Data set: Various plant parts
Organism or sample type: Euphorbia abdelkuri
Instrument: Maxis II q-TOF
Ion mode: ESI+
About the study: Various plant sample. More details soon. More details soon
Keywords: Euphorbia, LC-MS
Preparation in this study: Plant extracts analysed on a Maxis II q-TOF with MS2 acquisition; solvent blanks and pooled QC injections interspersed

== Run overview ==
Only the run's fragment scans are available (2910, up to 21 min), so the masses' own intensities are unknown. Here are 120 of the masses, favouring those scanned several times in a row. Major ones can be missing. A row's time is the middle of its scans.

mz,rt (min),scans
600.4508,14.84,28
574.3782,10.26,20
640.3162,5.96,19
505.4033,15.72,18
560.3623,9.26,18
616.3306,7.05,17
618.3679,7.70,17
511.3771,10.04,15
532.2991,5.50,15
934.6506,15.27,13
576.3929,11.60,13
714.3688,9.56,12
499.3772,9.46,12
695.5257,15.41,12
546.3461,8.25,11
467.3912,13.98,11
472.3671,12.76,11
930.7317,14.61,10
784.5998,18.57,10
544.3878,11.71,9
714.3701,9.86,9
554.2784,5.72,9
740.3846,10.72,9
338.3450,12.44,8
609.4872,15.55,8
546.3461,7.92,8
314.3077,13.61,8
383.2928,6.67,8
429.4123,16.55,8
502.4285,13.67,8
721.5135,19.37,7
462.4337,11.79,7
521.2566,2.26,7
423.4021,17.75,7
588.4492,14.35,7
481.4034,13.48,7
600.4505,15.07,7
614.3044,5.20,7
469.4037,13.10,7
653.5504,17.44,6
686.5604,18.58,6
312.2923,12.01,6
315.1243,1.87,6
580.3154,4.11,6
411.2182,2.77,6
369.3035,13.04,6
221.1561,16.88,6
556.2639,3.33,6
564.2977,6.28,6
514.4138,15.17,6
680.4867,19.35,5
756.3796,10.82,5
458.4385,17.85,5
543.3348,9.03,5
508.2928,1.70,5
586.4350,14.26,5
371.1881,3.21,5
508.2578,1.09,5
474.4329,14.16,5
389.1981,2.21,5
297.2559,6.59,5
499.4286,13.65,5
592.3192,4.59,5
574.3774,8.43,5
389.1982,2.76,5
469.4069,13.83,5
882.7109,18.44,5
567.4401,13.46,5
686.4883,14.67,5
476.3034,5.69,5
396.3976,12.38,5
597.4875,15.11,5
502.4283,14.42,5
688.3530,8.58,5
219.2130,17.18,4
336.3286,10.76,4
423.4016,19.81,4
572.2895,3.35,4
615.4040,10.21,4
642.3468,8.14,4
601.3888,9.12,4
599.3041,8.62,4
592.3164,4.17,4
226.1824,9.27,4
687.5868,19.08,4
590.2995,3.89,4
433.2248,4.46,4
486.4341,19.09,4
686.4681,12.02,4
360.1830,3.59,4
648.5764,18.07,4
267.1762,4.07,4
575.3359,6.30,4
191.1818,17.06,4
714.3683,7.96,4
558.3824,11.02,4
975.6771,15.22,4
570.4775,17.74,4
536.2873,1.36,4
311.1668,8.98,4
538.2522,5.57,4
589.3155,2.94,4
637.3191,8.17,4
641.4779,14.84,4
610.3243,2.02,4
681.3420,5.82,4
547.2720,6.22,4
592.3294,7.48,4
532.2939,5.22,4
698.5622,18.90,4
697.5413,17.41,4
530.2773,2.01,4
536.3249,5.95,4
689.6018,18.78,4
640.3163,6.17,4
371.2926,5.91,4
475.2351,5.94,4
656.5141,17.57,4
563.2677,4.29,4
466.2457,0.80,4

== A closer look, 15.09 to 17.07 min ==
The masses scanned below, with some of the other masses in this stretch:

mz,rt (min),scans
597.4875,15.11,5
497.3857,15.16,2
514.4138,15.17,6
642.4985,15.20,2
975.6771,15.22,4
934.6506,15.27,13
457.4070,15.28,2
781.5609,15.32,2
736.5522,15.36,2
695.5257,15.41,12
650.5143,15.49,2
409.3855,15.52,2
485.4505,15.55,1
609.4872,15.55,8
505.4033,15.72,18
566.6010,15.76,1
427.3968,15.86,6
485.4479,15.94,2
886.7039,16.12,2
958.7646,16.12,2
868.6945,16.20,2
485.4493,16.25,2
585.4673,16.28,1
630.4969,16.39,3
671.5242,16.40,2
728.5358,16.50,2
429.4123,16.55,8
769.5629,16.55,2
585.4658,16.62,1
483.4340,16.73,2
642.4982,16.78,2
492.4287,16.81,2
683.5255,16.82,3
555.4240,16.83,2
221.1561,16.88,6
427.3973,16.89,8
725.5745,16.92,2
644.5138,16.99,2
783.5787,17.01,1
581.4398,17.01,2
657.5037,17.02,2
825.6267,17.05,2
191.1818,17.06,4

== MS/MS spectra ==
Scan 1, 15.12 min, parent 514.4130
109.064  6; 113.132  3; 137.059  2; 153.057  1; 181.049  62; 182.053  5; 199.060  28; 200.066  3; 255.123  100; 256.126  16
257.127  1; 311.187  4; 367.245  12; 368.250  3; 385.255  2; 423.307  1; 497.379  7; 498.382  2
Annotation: Tentative composition C29H56NO6+. This scan alone may not settle the call.
Peaks: 497.379 C29H53O6+ (NH3 lost); 255.123 C13H19O5+; 199.060 C9H11O5+; 181.049 C9H9O4+; 109.064 C7H9O+

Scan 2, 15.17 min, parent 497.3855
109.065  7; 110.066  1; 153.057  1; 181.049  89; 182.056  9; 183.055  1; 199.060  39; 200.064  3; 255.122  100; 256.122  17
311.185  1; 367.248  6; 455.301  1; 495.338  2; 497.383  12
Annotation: C29H53O6+; most likely C29H52O6 as [M+H]+. No structure assigned.
Peaks: 497.383 C29H53O6+ precursor; 367.248 C21H35O5+ (C8H18O lost); 255.122 C13H19O5+; 199.060 C9H11O5+; 181.049 C9H9O4+; 109.065 C7H9O+

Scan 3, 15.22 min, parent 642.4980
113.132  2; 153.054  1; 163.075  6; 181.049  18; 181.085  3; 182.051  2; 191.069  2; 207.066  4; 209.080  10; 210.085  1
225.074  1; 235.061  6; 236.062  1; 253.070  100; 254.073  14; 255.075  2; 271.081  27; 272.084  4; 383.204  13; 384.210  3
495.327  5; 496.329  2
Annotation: C36H68NO8+; most likely C36H64O8 as [M+NH4]+. No structure assigned. This scan alone may not settle the call.
Peaks: 271.081 C12H15O7+; 253.070 C12H13O6+; 235.061 C12H11O5+; 209.080 C11H13O4+; 181.049 C9H9O4+; 163.075 C10H11O2+

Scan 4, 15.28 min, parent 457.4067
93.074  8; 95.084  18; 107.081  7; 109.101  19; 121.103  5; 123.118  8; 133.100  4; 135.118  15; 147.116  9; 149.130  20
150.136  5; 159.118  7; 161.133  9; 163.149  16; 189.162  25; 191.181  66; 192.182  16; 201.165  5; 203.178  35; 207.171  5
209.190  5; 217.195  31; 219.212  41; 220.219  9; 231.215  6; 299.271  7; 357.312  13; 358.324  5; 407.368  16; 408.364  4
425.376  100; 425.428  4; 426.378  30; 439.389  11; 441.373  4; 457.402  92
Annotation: Tentative composition C31H53O2+. This scan alone may not settle the call.
Peaks: 457.402 C31H53O2+ precursor; 441.373 C30H49O2+ (CH4 lost); 439.389 C31H51O+ (H2O lost); 425.376 C30H49O+ (CH4O lost); 407.368 C30H47+; 357.312 C25H41O+ (C6H12O lost); 299.271 C22H35+ (C9H18O2 lost); 219.212 C16H27+; 217.195 C16H25+; 209.190 C14H25O+; 203.178 C15H23+; 201.165 C15H21+; 191.181 C14H23+; 189.162 C14H21+; 163.149 C12H19+; 161.133 C12H17+; 159.118 C12H15+; 147.116 C11H15+; 135.118 C10H15+; 133.100 C10H13+; 123.118 C9H15+; 109.101 C8H13+; 95.084 C7H11+
Possible structures (probability): COC(C)(C)CCCC(C)(O)C1CCC2(C)C1C(O)CC1C3(C)CCC(O)C(C)(C)C3CCC12C as [M+H-2H2O]+ (0.09); COC1CCC2(C)C3CCC4C(=CCC5C(C)(C)C(O)CCC45C)CC3(C)CCC2C1(C)C as [M+H]+ (0.03); none of these (0.88)

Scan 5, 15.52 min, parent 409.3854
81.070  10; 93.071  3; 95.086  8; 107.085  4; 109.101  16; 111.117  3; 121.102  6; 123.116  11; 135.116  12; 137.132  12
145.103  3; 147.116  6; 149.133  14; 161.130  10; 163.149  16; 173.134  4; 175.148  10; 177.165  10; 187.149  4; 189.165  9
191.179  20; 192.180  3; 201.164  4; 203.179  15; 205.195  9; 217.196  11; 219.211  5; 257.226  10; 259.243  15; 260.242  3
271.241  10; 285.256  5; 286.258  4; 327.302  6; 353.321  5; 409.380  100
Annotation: The ion is C30H49+. This scan alone may not settle the call.
Peaks: 409.380 C30H49+ precursor; 353.321 C26H41+ (C4H8 lost); 327.302 C24H39+ (C6H10 lost); 285.256 C21H33+ (C9H16 lost); 271.241 C20H31+ (C10H18 lost); 259.243 C19H31+ (C11H18 lost); 257.226 C19H29+ (C11H20 lost); 219.211 C16H27+ (C14H22 lost); 217.196 C16H25+ (C14H24 lost); 205.195 C15H25+; 203.179 C15H23+; 201.164 C15H21+; 191.179 C14H23+; 189.165 C14H21+; 187.149 C14H19+; 177.165 C13H21+; 175.148 C13H19+; 173.134 C13H17+; 163.149 C12H19+; 149.133 C11H17+; 147.116 C11H15+; 137.132 C10H17+; 135.116 C10H15+; 123.116 C9H15+; 121.102 C9H13+; 111.117 C8H15+; 109.101 C8H13+; 107.085 C8H11+; 95.086 C7H11+; 93.071 C7H9+; 81.070 C6H9+

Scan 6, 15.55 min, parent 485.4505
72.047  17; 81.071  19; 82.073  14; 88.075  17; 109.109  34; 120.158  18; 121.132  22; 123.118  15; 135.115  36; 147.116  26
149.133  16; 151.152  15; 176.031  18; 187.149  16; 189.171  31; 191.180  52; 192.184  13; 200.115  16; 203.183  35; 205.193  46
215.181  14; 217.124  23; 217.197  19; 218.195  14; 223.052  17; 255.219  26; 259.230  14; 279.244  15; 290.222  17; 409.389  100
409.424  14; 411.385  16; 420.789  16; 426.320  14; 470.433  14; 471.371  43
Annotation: Tentative composition C32H57N2O+. Another ion of the same compound would help confirm this. Some main peaks are unassigned, so the spectrum may be mixed.

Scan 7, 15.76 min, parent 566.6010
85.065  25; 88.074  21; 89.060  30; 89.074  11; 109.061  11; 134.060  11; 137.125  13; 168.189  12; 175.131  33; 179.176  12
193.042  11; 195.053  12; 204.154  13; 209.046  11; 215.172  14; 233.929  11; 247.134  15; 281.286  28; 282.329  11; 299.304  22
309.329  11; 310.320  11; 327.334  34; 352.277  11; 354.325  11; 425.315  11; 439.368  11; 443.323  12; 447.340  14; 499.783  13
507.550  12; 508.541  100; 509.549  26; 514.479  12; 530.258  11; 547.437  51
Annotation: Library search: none. Formula: undetermined. Low-mass fragments fit 89.060 C4H9O2+, 88.074 C4H10NO+. Commonly read as 89.060 (polyethylene glycol unit), though other structures fit.

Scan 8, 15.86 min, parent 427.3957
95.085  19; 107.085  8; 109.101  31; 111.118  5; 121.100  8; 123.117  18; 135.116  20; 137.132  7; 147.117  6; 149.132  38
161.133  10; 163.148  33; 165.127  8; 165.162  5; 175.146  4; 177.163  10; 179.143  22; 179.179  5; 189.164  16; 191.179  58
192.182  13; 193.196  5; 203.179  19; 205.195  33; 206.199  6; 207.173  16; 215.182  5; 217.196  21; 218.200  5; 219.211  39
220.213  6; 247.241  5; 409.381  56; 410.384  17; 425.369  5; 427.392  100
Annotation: The ion is C30H51O+. This scan alone may not settle the call.
Peaks: 427.392 C30H51O+ precursor; 409.381 C30H49+ (H2O lost); 247.241 C18H31+ (C12H20O lost); 219.211 C16H27+; 217.196 C16H25+; 207.173 C14H23O+; 205.195 C15H25+; 203.179 C15H23+; 193.196 C14H25+; 191.179 C14H23+; 189.164 C14H21+; 179.179 C13H23+; 179.143 C12H19O+; 177.163 C13H21+; 175.146 C13H19+; 165.162 C12H21+; 165.127 C11H17O+; 163.148 C12H19+; 161.133 C12H17+; 149.132 C11H17+; 147.117 C11H15+; 137.132 C10H17+; 135.116 C10H15+; 123.117 C9H15+; 121.100 C9H13+; 111.118 C8H15+; 109.101 C8H13+; 107.085 C8H11+; 95.085 C7H11+

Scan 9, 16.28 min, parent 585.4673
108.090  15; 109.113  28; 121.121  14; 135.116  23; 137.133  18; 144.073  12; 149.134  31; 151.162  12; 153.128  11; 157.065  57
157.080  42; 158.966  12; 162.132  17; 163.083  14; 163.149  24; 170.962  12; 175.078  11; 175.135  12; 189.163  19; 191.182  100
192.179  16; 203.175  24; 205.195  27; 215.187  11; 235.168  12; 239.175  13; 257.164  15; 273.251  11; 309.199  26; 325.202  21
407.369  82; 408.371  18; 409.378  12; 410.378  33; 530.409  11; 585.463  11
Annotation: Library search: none. Formula: undetermined. Low-mass fragments fit 163.149 C12H19+, 149.134 C11H17+, 137.133 C10H17+.

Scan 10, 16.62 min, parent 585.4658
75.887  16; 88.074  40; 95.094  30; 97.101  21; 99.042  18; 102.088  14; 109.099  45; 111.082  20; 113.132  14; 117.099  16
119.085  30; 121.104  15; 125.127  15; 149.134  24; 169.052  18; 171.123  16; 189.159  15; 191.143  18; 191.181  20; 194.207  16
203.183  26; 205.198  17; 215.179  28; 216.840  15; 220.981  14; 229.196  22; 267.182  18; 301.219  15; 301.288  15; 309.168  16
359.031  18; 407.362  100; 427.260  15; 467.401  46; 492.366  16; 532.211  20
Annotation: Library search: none. Formula: undetermined. Low-mass fragments fit 149.134 C11H17+, 113.132 C8H17+, 111.082 C7H11O+, 97.101 C7H13+, 88.074 C4H10NO+.

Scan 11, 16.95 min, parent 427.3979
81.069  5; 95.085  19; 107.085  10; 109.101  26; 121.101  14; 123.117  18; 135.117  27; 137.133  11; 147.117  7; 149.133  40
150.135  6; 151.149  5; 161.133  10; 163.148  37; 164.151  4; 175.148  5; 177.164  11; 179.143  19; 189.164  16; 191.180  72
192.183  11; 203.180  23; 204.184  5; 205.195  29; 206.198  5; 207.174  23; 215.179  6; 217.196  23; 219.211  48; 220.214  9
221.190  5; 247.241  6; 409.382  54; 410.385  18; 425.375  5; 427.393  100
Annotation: C30H51O+; most likely C30H50O as [M+H]+. No structure assigned. This scan alone may not settle the call.
Peaks: 427.393 C30H51O+ precursor; 409.382 C30H49+ (H2O lost); 247.241 C18H31+ (C12H20O lost); 221.190 C15H25O+; 219.211 C16H27+; 217.196 C16H25+; 215.179 C16H23+; 207.174 C14H23O+; 205.195 C15H25+; 203.180 C15H23+; 191.180 C14H23+; 189.164 C14H21+; 179.143 C12H19O+; 177.164 C13H21+; 175.148 C13H19+; 163.148 C12H19+; 161.133 C12H17+; 151.149 C11H19+; 149.133 C11H17+; 147.117 C11H15+; 137.133 C10H17+; 135.117 C10H15+; 123.117 C9H15+; 121.101 C9H13+; 109.101 C8H13+; 107.085 C8H11+; 95.085 C7H11+; 81.069 C6H9+

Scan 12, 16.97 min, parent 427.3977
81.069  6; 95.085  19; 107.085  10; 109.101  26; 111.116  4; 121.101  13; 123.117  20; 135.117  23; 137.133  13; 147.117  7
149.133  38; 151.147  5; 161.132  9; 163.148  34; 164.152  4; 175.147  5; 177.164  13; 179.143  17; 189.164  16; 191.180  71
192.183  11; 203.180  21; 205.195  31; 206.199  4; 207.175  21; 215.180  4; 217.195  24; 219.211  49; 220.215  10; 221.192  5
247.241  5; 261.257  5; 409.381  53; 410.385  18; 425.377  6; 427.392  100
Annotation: C30H51O+; most likely C30H50O as [M+H]+. No structure assigned. This scan alone may not settle the call.
Peaks: 427.392 C30H51O+ precursor; 409.381 C30H49+ (H2O lost); 261.257 C19H33+ (C11H18O lost); 247.241 C18H31+ (C12H20O lost); 221.192 C15H25O+; 219.211 C16H27+; 217.195 C16H25+; 215.180 C16H23+; 207.175 C14H23O+; 205.195 C15H25+; 203.180 C15H23+; 191.180 C14H23+; 189.164 C14H21+; 179.143 C12H19O+; 177.164 C13H21+; 175.147 C13H19+; 163.148 C12H19+; 161.132 C12H17+; 151.147 C11H19+; 149.133 C11H17+; 147.117 C11H15+; 137.133 C10H17+; 135.117 C10H15+; 123.117 C9H15+; 121.101 C9H13+; 111.116 C8H15+; 109.101 C8H13+; 107.085 C8H11+; 95.085 C7H11+; 81.069 C6H9+

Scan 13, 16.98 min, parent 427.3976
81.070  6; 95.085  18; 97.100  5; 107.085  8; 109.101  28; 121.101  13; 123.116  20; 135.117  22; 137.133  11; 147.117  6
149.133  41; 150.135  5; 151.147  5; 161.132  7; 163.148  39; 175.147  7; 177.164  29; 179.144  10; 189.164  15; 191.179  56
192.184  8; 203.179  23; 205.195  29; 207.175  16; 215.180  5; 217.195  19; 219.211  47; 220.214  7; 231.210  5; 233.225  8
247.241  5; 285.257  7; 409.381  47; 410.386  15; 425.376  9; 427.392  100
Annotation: C30H51O+; most likely C30H50O as [M+H]+. No structure assigned. This scan alone may not settle the call.
Peaks: 427.392 C30H51O+ precursor; 409.381 C30H49+ (H2O lost); 285.257 C21H33+ (C9H18O lost); 247.241 C18H31+ (C12H20O lost); 233.225 C17H29+ (C13H22O lost); 231.210 C17H27+ (C13H24O lost); 219.211 C16H27+; 217.195 C16H25+; 215.180 C16H23+; 207.175 C14H23O+; 205.195 C15H25+; 203.179 C15H23+; 191.179 C14H23+; 189.164 C14H21+; 179.144 C12H19O+; 177.164 C13H21+; 175.147 C13H19+; 163.148 C12H19+; 161.132 C12H17+; 151.147 C11H19+; 149.133 C11H17+; 147.117 C11H15+; 137.133 C10H17+; 135.117 C10H15+; 123.116 C9H15+; 121.101 C9H13+; 109.101 C8H13+; 107.085 C8H11+; 97.100 C7H13+; 95.085 C7H11+; 81.070 C6H9+

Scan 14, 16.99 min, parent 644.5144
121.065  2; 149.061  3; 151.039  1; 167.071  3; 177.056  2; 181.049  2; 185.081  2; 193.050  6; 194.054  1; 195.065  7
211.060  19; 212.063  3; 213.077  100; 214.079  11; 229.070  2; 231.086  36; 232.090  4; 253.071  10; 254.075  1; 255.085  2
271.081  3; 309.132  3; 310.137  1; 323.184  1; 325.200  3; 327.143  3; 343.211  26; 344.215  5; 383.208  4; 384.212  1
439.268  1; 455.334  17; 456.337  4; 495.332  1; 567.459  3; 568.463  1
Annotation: Tentative composition C36H70NO8+. This scan alone may not settle the call.
Peaks: 455.334 C26H47O6+ (C10H23NO2 lost); 343.211 C18H31O6+; 253.071 C12H13O6+; 231.086 C10H15O6+; 213.077 C10H13O5+; 211.060 C10H11O5+; 195.065 C10H11O4+; 193.050 C10H9O4+

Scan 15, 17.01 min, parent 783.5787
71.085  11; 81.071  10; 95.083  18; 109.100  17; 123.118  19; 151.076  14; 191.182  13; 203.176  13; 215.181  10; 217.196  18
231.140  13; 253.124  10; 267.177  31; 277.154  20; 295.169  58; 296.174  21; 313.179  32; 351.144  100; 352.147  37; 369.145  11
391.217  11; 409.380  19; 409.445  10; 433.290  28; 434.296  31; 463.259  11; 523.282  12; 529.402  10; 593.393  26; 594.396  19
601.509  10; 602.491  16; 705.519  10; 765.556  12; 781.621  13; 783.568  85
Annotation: Tentative composition C46H80NaO8+. Another ion of the same compound would help confirm this.
Peaks: 783.568 C46H80NaO8+ precursor; 765.556 C46H78NaO7+ (H2O lost); 705.519 C40H74NaO8+ (C6H6 lost); 529.402 C28H58NaO7+; 277.154 C18H22NaO+; 253.124 C17H17O2+; 231.140 C15H19O2+; 217.196 C16H25+; 215.181 C16H23+; 151.076 C9H11O2+; 123.118 C9H15+; 81.071 C6H9+; 71.085 C5H11+

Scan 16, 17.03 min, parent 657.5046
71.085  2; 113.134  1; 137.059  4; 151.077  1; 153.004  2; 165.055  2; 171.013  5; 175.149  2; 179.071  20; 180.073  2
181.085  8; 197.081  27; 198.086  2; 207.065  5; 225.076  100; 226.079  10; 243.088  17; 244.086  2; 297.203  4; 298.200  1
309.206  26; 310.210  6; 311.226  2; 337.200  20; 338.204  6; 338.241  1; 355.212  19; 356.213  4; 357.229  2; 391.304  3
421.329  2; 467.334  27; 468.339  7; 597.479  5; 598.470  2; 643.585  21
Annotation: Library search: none. Ranked ion formulas (unconfirmed): C41H69O6+, score 0.13.

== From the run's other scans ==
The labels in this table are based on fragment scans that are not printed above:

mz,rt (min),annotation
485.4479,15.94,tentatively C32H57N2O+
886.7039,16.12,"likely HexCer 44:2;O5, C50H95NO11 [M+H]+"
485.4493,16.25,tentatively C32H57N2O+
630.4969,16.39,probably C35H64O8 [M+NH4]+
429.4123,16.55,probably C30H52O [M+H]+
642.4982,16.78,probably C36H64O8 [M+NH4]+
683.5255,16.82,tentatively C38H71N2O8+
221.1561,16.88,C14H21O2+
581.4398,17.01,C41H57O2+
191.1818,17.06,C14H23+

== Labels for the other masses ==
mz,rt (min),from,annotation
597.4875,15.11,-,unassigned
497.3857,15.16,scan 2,probably C29H52O6 [M+H]+
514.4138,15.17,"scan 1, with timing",probably [M+NH4]+ of the molecule that gives 497.3857 (C29H52O6)
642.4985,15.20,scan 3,probably C36H64O8 [M+NH4]+
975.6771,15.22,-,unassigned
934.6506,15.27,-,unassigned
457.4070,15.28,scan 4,tentatively C31H53O2+
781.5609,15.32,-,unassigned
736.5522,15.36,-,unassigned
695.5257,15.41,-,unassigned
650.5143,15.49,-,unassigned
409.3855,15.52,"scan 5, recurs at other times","probably C30H49+ (perhaps background, or a peak's tail)"
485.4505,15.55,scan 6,tentatively C32H57N2O+ (the spectrum may be mixed)
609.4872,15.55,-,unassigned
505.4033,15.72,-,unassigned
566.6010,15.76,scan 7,unassigned
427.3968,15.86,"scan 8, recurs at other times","probably C30H51O+ (perhaps background, or a peak's tail)"
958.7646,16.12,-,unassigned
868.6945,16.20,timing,probably [M+H-H2O]+ of the molecule that gives 886.7039 (likely HexCer 44:2;O5)
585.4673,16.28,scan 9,unassigned
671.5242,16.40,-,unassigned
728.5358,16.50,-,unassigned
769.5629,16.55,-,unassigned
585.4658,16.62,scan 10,unassigned
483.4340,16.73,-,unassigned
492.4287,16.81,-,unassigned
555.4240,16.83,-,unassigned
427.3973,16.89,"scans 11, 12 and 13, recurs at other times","probably C30H50O [M+H]+ (perhaps background, or a peak's tail)"
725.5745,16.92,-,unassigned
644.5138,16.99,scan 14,tentatively C36H70NO8+
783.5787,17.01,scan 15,tentatively C46H80NaO8+
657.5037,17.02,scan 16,unassigned
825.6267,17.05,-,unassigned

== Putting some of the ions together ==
- At 15.16 min, 2 masses probably come from one molecule, C29H52O6: 497.3857 [M+H]+ and 514.4138 [M+NH4]+.
- At 16.12 min, 2 masses probably come from one molecule, likely HexCer 44:2;O5 (C50H95NO11): 886.7039 [M+H]+ and 868.6945 [M+H-H2O]+.